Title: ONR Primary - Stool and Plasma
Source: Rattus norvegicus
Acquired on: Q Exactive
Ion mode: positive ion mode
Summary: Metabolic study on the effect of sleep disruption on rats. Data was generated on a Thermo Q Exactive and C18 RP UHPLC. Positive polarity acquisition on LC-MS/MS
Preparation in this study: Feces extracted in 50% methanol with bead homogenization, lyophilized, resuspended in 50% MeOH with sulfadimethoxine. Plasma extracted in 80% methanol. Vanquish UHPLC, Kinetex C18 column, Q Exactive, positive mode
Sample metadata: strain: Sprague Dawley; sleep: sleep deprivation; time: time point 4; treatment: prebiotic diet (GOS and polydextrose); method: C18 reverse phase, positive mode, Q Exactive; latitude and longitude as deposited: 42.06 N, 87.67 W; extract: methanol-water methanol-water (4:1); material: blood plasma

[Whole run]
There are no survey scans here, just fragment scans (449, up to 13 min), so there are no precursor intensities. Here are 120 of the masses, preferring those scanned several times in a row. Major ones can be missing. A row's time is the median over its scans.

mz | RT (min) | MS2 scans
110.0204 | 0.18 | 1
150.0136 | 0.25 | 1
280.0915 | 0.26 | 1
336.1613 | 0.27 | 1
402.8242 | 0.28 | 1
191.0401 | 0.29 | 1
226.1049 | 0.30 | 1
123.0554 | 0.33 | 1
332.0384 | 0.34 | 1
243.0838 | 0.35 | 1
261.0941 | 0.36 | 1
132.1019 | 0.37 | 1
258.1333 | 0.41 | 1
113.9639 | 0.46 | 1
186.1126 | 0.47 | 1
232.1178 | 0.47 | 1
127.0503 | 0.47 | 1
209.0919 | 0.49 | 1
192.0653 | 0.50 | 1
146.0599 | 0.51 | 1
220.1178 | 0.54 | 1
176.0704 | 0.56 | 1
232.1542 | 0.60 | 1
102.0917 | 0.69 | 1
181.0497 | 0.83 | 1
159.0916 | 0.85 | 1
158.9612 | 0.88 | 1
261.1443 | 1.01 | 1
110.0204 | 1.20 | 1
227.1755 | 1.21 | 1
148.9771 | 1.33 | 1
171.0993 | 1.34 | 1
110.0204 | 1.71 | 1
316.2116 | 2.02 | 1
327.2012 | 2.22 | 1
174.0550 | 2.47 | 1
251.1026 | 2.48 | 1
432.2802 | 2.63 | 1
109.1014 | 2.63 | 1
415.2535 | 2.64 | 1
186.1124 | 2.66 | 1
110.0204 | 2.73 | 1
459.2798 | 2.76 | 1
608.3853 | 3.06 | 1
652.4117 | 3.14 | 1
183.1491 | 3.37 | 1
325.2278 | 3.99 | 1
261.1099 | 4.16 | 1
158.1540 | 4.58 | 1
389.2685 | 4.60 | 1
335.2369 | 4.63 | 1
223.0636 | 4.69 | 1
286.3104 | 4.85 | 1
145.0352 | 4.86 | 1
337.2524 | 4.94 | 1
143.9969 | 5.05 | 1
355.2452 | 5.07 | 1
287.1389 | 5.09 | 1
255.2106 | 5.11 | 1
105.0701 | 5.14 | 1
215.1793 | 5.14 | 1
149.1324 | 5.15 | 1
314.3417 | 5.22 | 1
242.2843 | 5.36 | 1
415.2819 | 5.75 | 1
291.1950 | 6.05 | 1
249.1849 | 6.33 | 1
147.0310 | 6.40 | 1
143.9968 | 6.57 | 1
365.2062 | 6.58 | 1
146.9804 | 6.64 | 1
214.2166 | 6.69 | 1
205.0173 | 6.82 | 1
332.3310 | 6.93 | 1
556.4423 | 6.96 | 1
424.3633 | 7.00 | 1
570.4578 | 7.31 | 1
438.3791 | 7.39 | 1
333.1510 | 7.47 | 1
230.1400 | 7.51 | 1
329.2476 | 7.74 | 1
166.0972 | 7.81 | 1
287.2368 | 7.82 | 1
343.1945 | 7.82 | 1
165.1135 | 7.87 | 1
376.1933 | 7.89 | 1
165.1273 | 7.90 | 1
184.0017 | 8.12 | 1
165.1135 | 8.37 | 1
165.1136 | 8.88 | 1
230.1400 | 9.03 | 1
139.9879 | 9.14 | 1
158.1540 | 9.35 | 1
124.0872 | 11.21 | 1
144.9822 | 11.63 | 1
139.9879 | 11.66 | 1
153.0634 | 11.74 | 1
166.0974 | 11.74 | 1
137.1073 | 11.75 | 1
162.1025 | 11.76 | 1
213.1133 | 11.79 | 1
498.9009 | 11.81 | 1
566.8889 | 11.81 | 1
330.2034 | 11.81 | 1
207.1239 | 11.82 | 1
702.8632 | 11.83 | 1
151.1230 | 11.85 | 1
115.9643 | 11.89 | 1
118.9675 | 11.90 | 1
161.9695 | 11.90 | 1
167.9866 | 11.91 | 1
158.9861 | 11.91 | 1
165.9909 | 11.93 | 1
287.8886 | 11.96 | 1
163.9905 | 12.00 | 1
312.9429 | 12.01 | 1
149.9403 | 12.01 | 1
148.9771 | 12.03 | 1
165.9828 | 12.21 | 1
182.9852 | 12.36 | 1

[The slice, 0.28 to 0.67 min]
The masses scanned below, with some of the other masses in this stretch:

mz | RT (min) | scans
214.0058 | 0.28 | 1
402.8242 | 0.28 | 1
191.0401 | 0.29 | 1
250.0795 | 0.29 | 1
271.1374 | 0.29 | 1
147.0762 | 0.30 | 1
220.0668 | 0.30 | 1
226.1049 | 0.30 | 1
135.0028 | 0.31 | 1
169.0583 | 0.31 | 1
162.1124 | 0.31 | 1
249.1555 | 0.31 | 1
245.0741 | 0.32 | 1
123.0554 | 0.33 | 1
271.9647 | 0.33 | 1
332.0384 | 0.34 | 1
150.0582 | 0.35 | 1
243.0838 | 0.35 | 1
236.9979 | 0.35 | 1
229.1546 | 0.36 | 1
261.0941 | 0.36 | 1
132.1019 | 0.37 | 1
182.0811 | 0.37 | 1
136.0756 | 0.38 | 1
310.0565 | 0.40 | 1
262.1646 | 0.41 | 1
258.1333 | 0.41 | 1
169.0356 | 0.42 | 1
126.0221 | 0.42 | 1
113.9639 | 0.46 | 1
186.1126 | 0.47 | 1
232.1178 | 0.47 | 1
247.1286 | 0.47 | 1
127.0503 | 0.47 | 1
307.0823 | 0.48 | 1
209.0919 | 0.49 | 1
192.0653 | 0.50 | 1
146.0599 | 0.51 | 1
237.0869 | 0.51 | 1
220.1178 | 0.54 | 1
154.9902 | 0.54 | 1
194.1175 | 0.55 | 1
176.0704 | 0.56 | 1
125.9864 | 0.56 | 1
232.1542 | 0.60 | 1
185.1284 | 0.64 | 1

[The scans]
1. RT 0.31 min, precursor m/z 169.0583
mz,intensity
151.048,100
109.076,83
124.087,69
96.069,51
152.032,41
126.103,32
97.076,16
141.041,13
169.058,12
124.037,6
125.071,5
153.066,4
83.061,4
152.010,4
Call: C5H10N2O3, seen as [M+Na]+; assigned to Glutamine, NC(=O)CCC(N)C(=O)O. Confidence 0.93. Likely class: Carboxylic acids and derivatives.
Ranked candidates for C5H10N2O3 [M+Na]+:
  Glutamine, NC(=O)CCC(N)C(=O)O, p=0.93
  other, p=0.07
Peaks:
  124.037 C4H7NNaO2+ (loss of CH3NO)
  151.048 C5H8N2NaO2+ (loss of H2O)
  152.032 C5H7NNaO3+ (loss of NH3)
  169.058 precursor

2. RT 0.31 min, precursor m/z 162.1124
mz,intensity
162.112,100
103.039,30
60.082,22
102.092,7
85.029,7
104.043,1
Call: Ion formula C7H16NO3+; adduct and structure open. Confidence 1.00.
Peaks:
  60.082 C3H10N+
  85.029 C4H5O2+
  102.092 C5H12NO+ (loss of C2H4O2)
  103.039 C4H7O3+ (loss of C3H9N)
  162.112 precursor

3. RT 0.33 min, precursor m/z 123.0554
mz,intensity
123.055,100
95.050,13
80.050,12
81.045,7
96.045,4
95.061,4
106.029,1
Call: C6H6N2O, seen as [M+H]+; assigned to Nicotinamide, NC(=O)c1cccnc1. Confidence 0.91.
Ranked candidates for C6H6N2O [M+H]+:
  Nicotinamide, NC(=O)c1cccnc1, p=0.91
  other, p=0.09
Peaks:
  80.050 C5H6N+ (loss of HNCO)
  81.045 C4H5N2+ (loss of C2H2O)
  95.061 C5H7N2+ (loss of CO)
  96.045 C5H6NO+ (loss of HCN)
  106.029 C6H4NO+ (loss of NH3)
  123.055 precursor

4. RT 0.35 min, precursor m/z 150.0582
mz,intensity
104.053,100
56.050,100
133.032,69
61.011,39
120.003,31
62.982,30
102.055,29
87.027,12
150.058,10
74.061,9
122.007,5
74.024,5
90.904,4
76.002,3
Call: [M+H]+, C5H11NO2S, OC(=O)C(N)CCSC, Methionine [level 2].
Peaks:
  56.050 C3H6N+ (loss of C2H6O2S)
  61.011 C2H5S+ (loss of C3H7NO2)
  74.024 C2H4NO2+ (loss of C3H8S)
  74.061 C3H8NO+ (loss of C2H4OS)
  87.027 C4H7S+ (loss of CH5NO2)
  102.055 C4H8NO2+ (loss of CH4S)
  104.053 C4H10NS+ (loss of CH2O2)
  133.032 C5H9O2S+ (loss of NH3)
  150.058 precursor

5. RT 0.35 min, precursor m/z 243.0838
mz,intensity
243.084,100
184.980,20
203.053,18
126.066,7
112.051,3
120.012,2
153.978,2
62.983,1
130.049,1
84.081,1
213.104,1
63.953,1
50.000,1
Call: Low-mass fragments fit 126.066 C5H8N3O+, 112.051 C4H6N3O+.

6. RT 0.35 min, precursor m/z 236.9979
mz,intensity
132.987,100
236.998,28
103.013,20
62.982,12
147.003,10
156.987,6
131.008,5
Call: Reads as inorganic or metal-containing ion. A better scan would help confirm this. Confidence 0.78.

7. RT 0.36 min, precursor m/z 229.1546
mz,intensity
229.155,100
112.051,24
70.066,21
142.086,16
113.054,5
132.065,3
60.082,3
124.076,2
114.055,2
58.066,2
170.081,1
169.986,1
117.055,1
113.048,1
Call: Ion formula probably C11H21N2O3+. Confidence 0.83.
Peaks:
  58.066 C3H8N+
  60.082 C3H10N+
  70.066 C4H8N+
  124.076 C7H10NO+
  132.065 C5H10NO3+ (loss of C6H11N)
  142.086 C7H12NO2+ (loss of C4H9NO)
  170.081 C8H12NO3+ (loss of C3H9N)
  229.155 precursor

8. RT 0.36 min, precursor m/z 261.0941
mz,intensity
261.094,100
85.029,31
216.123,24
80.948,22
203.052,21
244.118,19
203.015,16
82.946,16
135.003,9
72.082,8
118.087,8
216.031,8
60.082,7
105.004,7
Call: Low-mass fragments fit 85.029 C4H5O2+. Possible markers: 85.029 (the acylcarnitine marker).

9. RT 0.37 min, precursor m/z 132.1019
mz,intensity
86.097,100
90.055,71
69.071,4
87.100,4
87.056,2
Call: [M+H]+ of C6H13NO2; a weak lead is Leucine, CC(C)CC(N)C(=O)O or something close to it. Confidence 0.56.
Peaks:
  69.071 C5H9+ (loss of CH5NO2)
  86.097 C5H12N+ (loss of CH2O2)
  90.055 C3H8NO2+ (loss of C3H6)

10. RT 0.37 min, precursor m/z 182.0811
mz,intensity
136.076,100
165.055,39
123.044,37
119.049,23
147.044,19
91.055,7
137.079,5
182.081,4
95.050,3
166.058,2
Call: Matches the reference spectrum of Tyrosine. Formula C9H11NO3, ion [M+H]+, structure NC(Cc1ccc(O)cc1)C(=O)O.
Peaks:
  91.055 C7H7+ (loss of C2H5NO3)
  95.050 C6H7O+ (loss of C3H5NO2)
  119.049 C8H7O+ (loss of CH5NO2)
  123.044 C7H7O2+ (loss of C2H5NO)
  136.076 C8H10NO+ (loss of CH2O2)
  147.044 C9H7O2+ (loss of H2O + NH3)
  165.055 C9H9O3+ (loss of NH3)
  182.081 precursor

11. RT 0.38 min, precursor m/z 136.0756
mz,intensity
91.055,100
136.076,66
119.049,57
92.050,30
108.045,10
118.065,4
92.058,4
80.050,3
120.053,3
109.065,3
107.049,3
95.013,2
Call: Ion formula C8H10NO+; adduct and structure open. Possibly formed in the source. Confidence 1.00.
Peaks:
  91.055 C7H7+ (loss of CH3NO)
  92.050 C6H6N+ (loss of C2H4O)
  108.045 C6H6NO+ (loss of C2H4)
  118.065 C8H8N+ (loss of H2O)
  119.049 C8H7O+ (loss of NH3)
  136.076 precursor

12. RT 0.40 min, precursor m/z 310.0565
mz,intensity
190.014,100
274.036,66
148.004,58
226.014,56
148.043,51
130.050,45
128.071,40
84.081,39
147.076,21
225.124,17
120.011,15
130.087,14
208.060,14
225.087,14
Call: Ion formula probably C8H17NNaO8S+. Confidence 0.54.
Peaks:
  84.081 C5H10N+
  120.011 C3H6NO2S+
  128.071 C6H10NO2+
  130.050 C5H8NO3+
  130.087 C6H12NO2+
  148.004 C2H7NNaO3S+
  148.043 C5H10NO2S+
  190.014 C4H9NNaO4S+

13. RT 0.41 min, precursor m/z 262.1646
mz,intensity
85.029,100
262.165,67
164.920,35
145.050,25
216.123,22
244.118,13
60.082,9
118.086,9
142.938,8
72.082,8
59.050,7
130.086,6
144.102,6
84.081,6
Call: acylcarnitine; CAR 5:0;O; C12H23NO5; [M+H]+.
Peaks:
  59.050 C3H7O+
  60.082 C3H10N+
  72.082 C4H10N+
  84.081 C5H10N+
  85.029 C4H5O2+
  118.086 C5H12NO2+
  130.086 C6H12NO2+
  144.102 C7H14NO2+
  145.050 C6H9O4+
  216.123 C10H18NO4+ (loss of C2H6O)
  262.165 precursor

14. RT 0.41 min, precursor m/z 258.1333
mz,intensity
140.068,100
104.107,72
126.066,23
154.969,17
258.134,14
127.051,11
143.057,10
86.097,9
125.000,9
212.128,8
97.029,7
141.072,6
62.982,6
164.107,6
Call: Ion formula C12H20NO5+; adduct and structure open. A better scan would help confirm this. Some main peaks are unassigned, so the spectrum may be mixed.

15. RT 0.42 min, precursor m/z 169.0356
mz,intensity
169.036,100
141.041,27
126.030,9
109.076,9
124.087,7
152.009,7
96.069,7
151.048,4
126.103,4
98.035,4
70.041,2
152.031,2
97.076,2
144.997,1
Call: [M+H]+ of C5H4N4O3, probably Uric acid, O=c1[nH]c(=O)c2[nH]c(O)nc2[nH]1. Confidence 0.86. Likely class: Imidazopyrimidines.
Ranked candidates for C5H4N4O3 [M+H]+:
  Uric acid, O=c1[nH]c(=O)c2[nH]c(O)nc2[nH]1, p=0.86
  2,4-dihydro-1H-pyrazolo[4,3-d]pyrimidine-3,5,7-trione, O=c1[nH]c(=O)c2[nH][nH]c(=O)c2[nH]1, p=0.04
  other, p=0.10
Peaks:
  98.035 C3H4N3O+ (loss of C2HNO2)
  126.030 C4H4N3O2+ (loss of HNCO)
  141.041 C4H5N4O2+ (loss of CO)
  169.036 precursor

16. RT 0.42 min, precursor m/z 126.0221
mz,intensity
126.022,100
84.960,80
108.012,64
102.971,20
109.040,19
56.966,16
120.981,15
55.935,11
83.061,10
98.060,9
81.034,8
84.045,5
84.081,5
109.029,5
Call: [M+H]+ of C2H7NO3S, probably Taurine, NCCS(=O)(=O)O.

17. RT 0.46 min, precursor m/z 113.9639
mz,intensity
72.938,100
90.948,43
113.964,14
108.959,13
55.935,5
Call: Probably not a sample metabolite as such: iron adduct ion, FeC2H4NO+. Confidence 0.97.

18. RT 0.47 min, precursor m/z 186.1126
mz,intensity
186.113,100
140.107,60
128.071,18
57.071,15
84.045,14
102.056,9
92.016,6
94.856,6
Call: Ion formula C9H16NO3+; adduct and structure open. Confidence 0.99.
Peaks:
  57.071 C4H9+
  84.045 C4H6NO+
  102.056 C4H8NO2+ (loss of C5H8O)
  128.071 C6H10NO2+ (loss of C3H6O)
  140.107 C8H14NO+ (loss of CH2O2)
  186.113 precursor

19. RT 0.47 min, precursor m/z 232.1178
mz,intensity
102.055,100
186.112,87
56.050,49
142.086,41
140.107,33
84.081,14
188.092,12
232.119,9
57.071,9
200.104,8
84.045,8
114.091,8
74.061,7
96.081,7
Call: C10H18NO5+; most likely C10H17NO5 as [M+H]+. No structure assigned. Confidence 0.97.
Peaks:
  56.050 C3H6N+
  57.071 C4H9+
  74.061 C3H8NO+
  84.045 C4H6NO+
  84.081 C5H10N+
  96.081 C6H10N+
  102.055 C4H8NO2+
  114.091 C6H12NO+
  140.107 C8H14NO+ (loss of C2H4O4)
  142.086 C7H12NO2+ (loss of C3H6O3)
  186.112 C9H16NO3+ (loss of CH2O2)
  188.092 C8H14NO4+ (loss of C2H4O)
  232.119 precursor

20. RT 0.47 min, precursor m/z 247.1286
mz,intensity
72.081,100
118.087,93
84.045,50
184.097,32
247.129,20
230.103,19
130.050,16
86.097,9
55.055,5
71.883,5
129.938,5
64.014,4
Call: [M+H]+ of C10H18N2O5, probably gamma-glutamylvaline, CC(C)C(NC(=O)CCC(N)C(=O)O)C(=O)O. Confidence 0.71.
Ranked candidates for C10H18N2O5 [M+H]+:
  gamma-glutamylvaline, CC(C)C(NC(=O)CCC(N)C(=O)O)C(=O)O, p=0.71
  2-amino-5-[[(1S)-1-carboxybutyl]amino]-5-oxopentanoic acid, CCCC(NC(=O)CCC(N)C(=O)O)C(=O)O, p=0.04
  other, p=0.25
Peaks:
  55.055 C4H7+
  72.081 C4H10N+ valine immonium
  84.045 C4H6NO+
  86.097 C5H12N+
  118.087 C5H12NO2+ from *NC(C(=O)O)C(C)C
  130.050 C5H8NO3+ from *C(=O)CCC(N)C(=O)O
  184.097 C9H14NO3+ (loss of CH5NO2)
  230.103 C10H16NO5+ (loss of NH3)
  247.129 precursor

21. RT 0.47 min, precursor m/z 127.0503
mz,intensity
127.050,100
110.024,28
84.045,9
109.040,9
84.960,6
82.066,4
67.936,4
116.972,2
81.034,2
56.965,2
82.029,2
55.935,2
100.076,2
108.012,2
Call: [M+H]+ of C5H6N2O2, probably Thymine, Cc1cnc(O)nc1O. Confidence 0.81.
Ranked candidates for C5H6N2O2 [M+H]+:
  Thymine, Cc1cnc(O)nc1O, p=0.81
  5-methyl-1,2-dihydropyridazine-3,4-dione, Cc1c[nH][nH]c(=O)c1=O, p=0.03
  other, p=0.16
Peaks:
  82.029 C4H4NO+ (loss of CH3NO)
  84.045 C4H6NO+ (loss of HNCO)
  109.040 C5H5N2O+ (loss of H2O)
  110.024 C5H4NO2+ (loss of NH3)
  127.050 precursor

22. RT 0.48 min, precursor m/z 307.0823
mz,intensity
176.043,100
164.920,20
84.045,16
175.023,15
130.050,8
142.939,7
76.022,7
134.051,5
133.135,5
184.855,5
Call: Low-mass fragments fit 130.050 C5H8NO3+, 84.045 C4H6NO+. Possible markers: 84.045 (glutamate or glutamine fragment).

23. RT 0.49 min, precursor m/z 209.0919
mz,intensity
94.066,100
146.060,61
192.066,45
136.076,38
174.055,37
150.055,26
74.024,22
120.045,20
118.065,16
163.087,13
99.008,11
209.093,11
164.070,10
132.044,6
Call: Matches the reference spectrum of Kynurenine. Formula C10H12N2O3, ion [M+H]+, structure Nc1ccccc1C(=O)CC(N)C(=O)O.
Peaks:
  74.024 C2H4NO2+
  94.066 C6H8N+ from *c1ccccc1N
  99.008 C4H3O3+
  118.065 C8H8N+ (loss of C2H5NO3)
  120.045 C7H6NO+ from *C(=O)c1ccccc1N
  132.044 C8H6NO+ (loss of C2H7NO2)
  136.076 C8H10NO+ from *CC(=O)c1ccccc1N
  146.060 C9H8NO+ (loss of CH5NO2)
  150.055 C8H8NO2+ (loss of C2H5NO)
  163.087 C9H11N2O+ (loss of CH2O2)
  164.070 C9H10NO2+ (loss of CH3NO)
  174.055 C10H8NO2+ (loss of H2O + NH3)
  192.066 C10H10NO3+ (loss of NH3)
  209.093 precursor

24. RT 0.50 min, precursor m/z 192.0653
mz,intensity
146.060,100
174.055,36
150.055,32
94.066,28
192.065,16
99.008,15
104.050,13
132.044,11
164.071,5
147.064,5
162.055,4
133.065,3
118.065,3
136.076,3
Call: Comes out with scan 23, and together they fit one molecule, C10H12N2O3, as [M+H]+ there and [M+H-NH3]+ here. So this ion is probably C10H10NO3+.
Peaks:
  94.066 C6H8N+ (loss of C4H2O3)
  99.008 C4H3O3+ (loss of C6H7N)
  104.050 C7H6N+ (loss of C3H4O3)
  132.044 C8H6NO+ (loss of C2H4O2)
  146.060 C9H8NO+ (loss of CH2O2)
  150.055 C8H8NO2+ (loss of C2H2O)
  162.055 C9H8NO2+ (loss of CH2O)
  164.071 C9H10NO2+ (loss of CO)
  174.055 C10H8NO2+ (loss of H2O)
  192.065 precursor

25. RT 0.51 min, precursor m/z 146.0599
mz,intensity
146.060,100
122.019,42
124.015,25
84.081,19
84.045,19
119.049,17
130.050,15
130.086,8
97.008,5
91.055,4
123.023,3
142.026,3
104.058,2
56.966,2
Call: Ion formula C9H8NO+; adduct and structure open. A better scan would help confirm this.

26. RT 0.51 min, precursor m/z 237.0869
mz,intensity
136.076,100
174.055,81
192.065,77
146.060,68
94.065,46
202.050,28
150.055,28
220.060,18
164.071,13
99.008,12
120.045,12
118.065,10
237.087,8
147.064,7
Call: [M+H]+, C11H12N2O4, NC(CC(=O)c1ccccc1NC=O)C(=O)O, Formylkynurenine [level 2].
Peaks:
  94.065 C6H8N+
  99.008 C4H3O3+
  118.065 C8H8N+
  120.045 C7H6NO+ from *c1ccccc1NC=O
  136.076 C8H10NO+
  146.060 C9H8NO+ (loss of C2H5NO3)
  150.055 C8H8NO2+ from *C(=O)c1ccccc1NC=O
  164.071 C9H10NO2+ from *CC(=O)c1ccccc1NC=O
  174.055 C10H8NO2+ (loss of CH5NO2)
  192.065 C10H10NO3+ (loss of CH3NO)
  202.050 C11H8NO3+ (loss of H2O + NH3)
  220.060 C11H10NO4+ (loss of NH3)
  237.087 precursor

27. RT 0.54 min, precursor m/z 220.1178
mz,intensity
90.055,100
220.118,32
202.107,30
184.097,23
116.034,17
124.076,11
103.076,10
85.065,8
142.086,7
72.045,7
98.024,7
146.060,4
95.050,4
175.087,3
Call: C9H17NO5, seen as [M+H]+. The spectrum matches pantothenic acid, CC(C)(CO)C(O)C(=O)NCCC(=O)O (MSI level 2).
Peaks:
  72.045 C3H6NO+
  85.065 C5H9O+
  90.055 C3H8NO2+
  95.050 C6H7O+
  98.024 C4H4NO2+
  103.076 C5H11O2+ from *C(O)C(C)(C)CO
  116.034 C4H6NO3+ from *C(=O)NCCC(=O)O
  124.076 C7H10NO+
  142.086 C7H12NO2+ (loss of C2H6O3)
  184.097 C9H14NO3+ (loss of 2 H2O)
  202.107 C9H16NO4+ (loss of H2O)
  220.118 precursor

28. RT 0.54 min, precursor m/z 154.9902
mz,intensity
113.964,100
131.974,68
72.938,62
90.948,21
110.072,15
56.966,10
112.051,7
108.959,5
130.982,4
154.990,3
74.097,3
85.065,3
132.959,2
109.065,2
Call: Reads as inorganic or metal-containing ion. Confidence 0.80.

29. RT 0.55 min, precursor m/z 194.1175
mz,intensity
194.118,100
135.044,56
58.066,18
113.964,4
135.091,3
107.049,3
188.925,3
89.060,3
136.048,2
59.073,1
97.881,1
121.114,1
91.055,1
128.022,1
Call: Tentatively (4-carboxyphenyl)methyl-trimethylazanium, C[N+](C)(C)Cc1ccc(C(=O)O)cc1 (C11H16NO2, [M]+). Confidence 0.56.
Ranked candidates for C11H16NO2 [M]+:
  (4-carboxyphenyl)methyl-trimethylazanium, C[N+](C)(C)Cc1ccc(C(=O)O)cc1, p=0.56
  (3-carboxyphenyl)methyl-trimethylazanium, C[N+](C)(C)Cc1cccc(C(=O)O)c1, p=0.06
  other, p=0.38
Peaks:
  58.066 C3H8N+
  107.049 C7H7O+ (loss of C4H9NO)
  135.044 C8H7O2+ (loss of C3H9N)
  194.118 precursor

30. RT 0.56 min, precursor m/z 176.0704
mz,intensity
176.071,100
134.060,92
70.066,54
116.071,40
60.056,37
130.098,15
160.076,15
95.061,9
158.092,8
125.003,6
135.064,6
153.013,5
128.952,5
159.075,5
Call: Ion formula C10H10NO2+; adduct and structure open.

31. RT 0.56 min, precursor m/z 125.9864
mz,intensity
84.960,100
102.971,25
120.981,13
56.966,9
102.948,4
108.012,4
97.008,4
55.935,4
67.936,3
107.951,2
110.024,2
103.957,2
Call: Probably not a sample metabolite as such: calcium adduct ion, CaC3H4NO2+. Confidence 0.65.

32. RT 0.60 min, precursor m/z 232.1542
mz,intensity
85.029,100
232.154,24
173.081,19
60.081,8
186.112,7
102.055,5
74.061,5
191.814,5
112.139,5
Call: [M+H]+ of CAR 4:0, C11H21NO4 (rule-based lipid annotation).
Peaks:
  60.081 C3H10N+
  74.061 C3H8NO+
  85.029 C4H5O2+
  102.055 C4H8NO2+
  173.081 C8H13O4+ (loss of C3H9N)
  186.112 C9H16NO3+ (loss of C2H6O)
  232.154 precursor

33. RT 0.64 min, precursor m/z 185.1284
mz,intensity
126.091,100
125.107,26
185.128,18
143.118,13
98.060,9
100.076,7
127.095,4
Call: Ion formula C9H17N2O2+; adduct and structure open. Confidence 1.00.
Peaks:
  98.060 C5H8NO+ (loss of C4H9NO)
  100.076 C5H10NO+ (loss of C4H7NO)
  125.107 C7H13N2+ (loss of C2H4O2)
  126.091 C7H12NO+ (loss of C2H5NO)
  143.118 C7H15N2O+ (loss of C2H2O)
  185.128 precursor

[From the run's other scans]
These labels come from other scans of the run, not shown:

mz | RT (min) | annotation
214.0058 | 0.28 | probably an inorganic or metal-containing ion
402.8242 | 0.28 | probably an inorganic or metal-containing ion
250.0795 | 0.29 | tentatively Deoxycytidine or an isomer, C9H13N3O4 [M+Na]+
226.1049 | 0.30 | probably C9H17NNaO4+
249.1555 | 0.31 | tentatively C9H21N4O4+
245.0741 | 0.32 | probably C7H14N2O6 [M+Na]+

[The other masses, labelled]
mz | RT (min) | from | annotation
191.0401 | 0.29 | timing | probably [M+2Na-H]+ of the molecule that gives 169.0583 (Glutamine)
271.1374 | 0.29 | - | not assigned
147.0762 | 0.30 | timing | probably [M+H]+ of the molecule that gives 169.0583 (Glutamine)
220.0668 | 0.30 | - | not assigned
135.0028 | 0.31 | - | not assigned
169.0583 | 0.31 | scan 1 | Glutamine, C5H10N2O3 [M+Na]+
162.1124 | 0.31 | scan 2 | C7H16NO3+
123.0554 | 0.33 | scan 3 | Nicotinamide, C6H6N2O [M+H]+
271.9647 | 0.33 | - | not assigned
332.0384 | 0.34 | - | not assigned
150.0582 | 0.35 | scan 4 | putatively Methionine, C5H11NO2S [M+H]+
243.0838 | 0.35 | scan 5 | not assigned
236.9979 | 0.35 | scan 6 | probably an inorganic or metal-containing ion
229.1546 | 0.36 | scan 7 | tentatively C11H21N2O3+
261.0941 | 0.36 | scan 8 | not assigned
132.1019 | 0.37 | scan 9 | tentatively Leucine or an isomer, C6H13NO2 [M+H]+
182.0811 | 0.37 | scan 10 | putatively Tyrosine, C9H11NO3 [M+H]+
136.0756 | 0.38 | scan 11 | C8H10NO+
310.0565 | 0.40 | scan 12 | tentatively C8H17NNaO8S+
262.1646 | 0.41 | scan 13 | CAR 5:0;O, C12H23NO5 [M+H]+
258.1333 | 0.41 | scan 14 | probably C12H20NO5+ (the spectrum may be mixed)
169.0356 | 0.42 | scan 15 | likely Uric acid, C5H4N4O3 [M+H]+
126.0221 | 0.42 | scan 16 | likely Taurine, C2H7NO3S [M+H]+
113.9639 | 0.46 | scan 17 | probably an iron adduct ion
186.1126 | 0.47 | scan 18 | C9H16NO3+
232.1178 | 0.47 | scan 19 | probably C10H17NO5 [M+H]+
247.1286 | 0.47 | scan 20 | likely gamma-glutamylvaline, C10H18N2O5 [M+H]+
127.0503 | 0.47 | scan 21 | likely Thymine, C5H6N2O2 [M+H]+
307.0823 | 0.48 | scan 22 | not assigned
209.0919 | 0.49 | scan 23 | putatively Kynurenine, C10H12N2O3 [M+H]+
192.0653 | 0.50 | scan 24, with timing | probably [M+H-NH3]+ of the molecule that gives 209.0919 (putatively Kynurenine)
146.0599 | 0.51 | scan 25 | probably C9H8NO+
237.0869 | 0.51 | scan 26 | putatively Formylkynurenine, C11H12N2O4 [M+H]+
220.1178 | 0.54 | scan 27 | putatively pantothenic acid, C9H17NO5 [M+H]+
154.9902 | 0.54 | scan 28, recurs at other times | probably an inorganic or metal-containing ion (perhaps background, or a peak's tail)
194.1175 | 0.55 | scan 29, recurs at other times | tentatively (4-carboxyphenyl)methyl-trimethylazanium, C11H16NO2 [M]+, usually a lab contaminant (perhaps background, or a peak's tail)
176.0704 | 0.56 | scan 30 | probably C10H10NO2+
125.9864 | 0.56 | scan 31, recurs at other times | probably a calcium adduct ion (perhaps background, or a peak's tail)
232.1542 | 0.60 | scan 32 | CAR 4:0, C11H21NO4 [M+H]+
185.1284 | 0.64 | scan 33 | C9H17N2O2+

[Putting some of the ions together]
- At 0.31 min, 3 masses probably come from one molecule, Glutamine (C5H10N2O3): 169.0583 [M+Na]+, 147.0762 [M+H]+ and 191.0401 [M+2Na-H]+.
- At 0.49 min, 2 masses probably come from one molecule, putatively Kynurenine (C10H12N2O3): 209.0919 [M+H]+ and 192.0653 [M+H-NH3]+.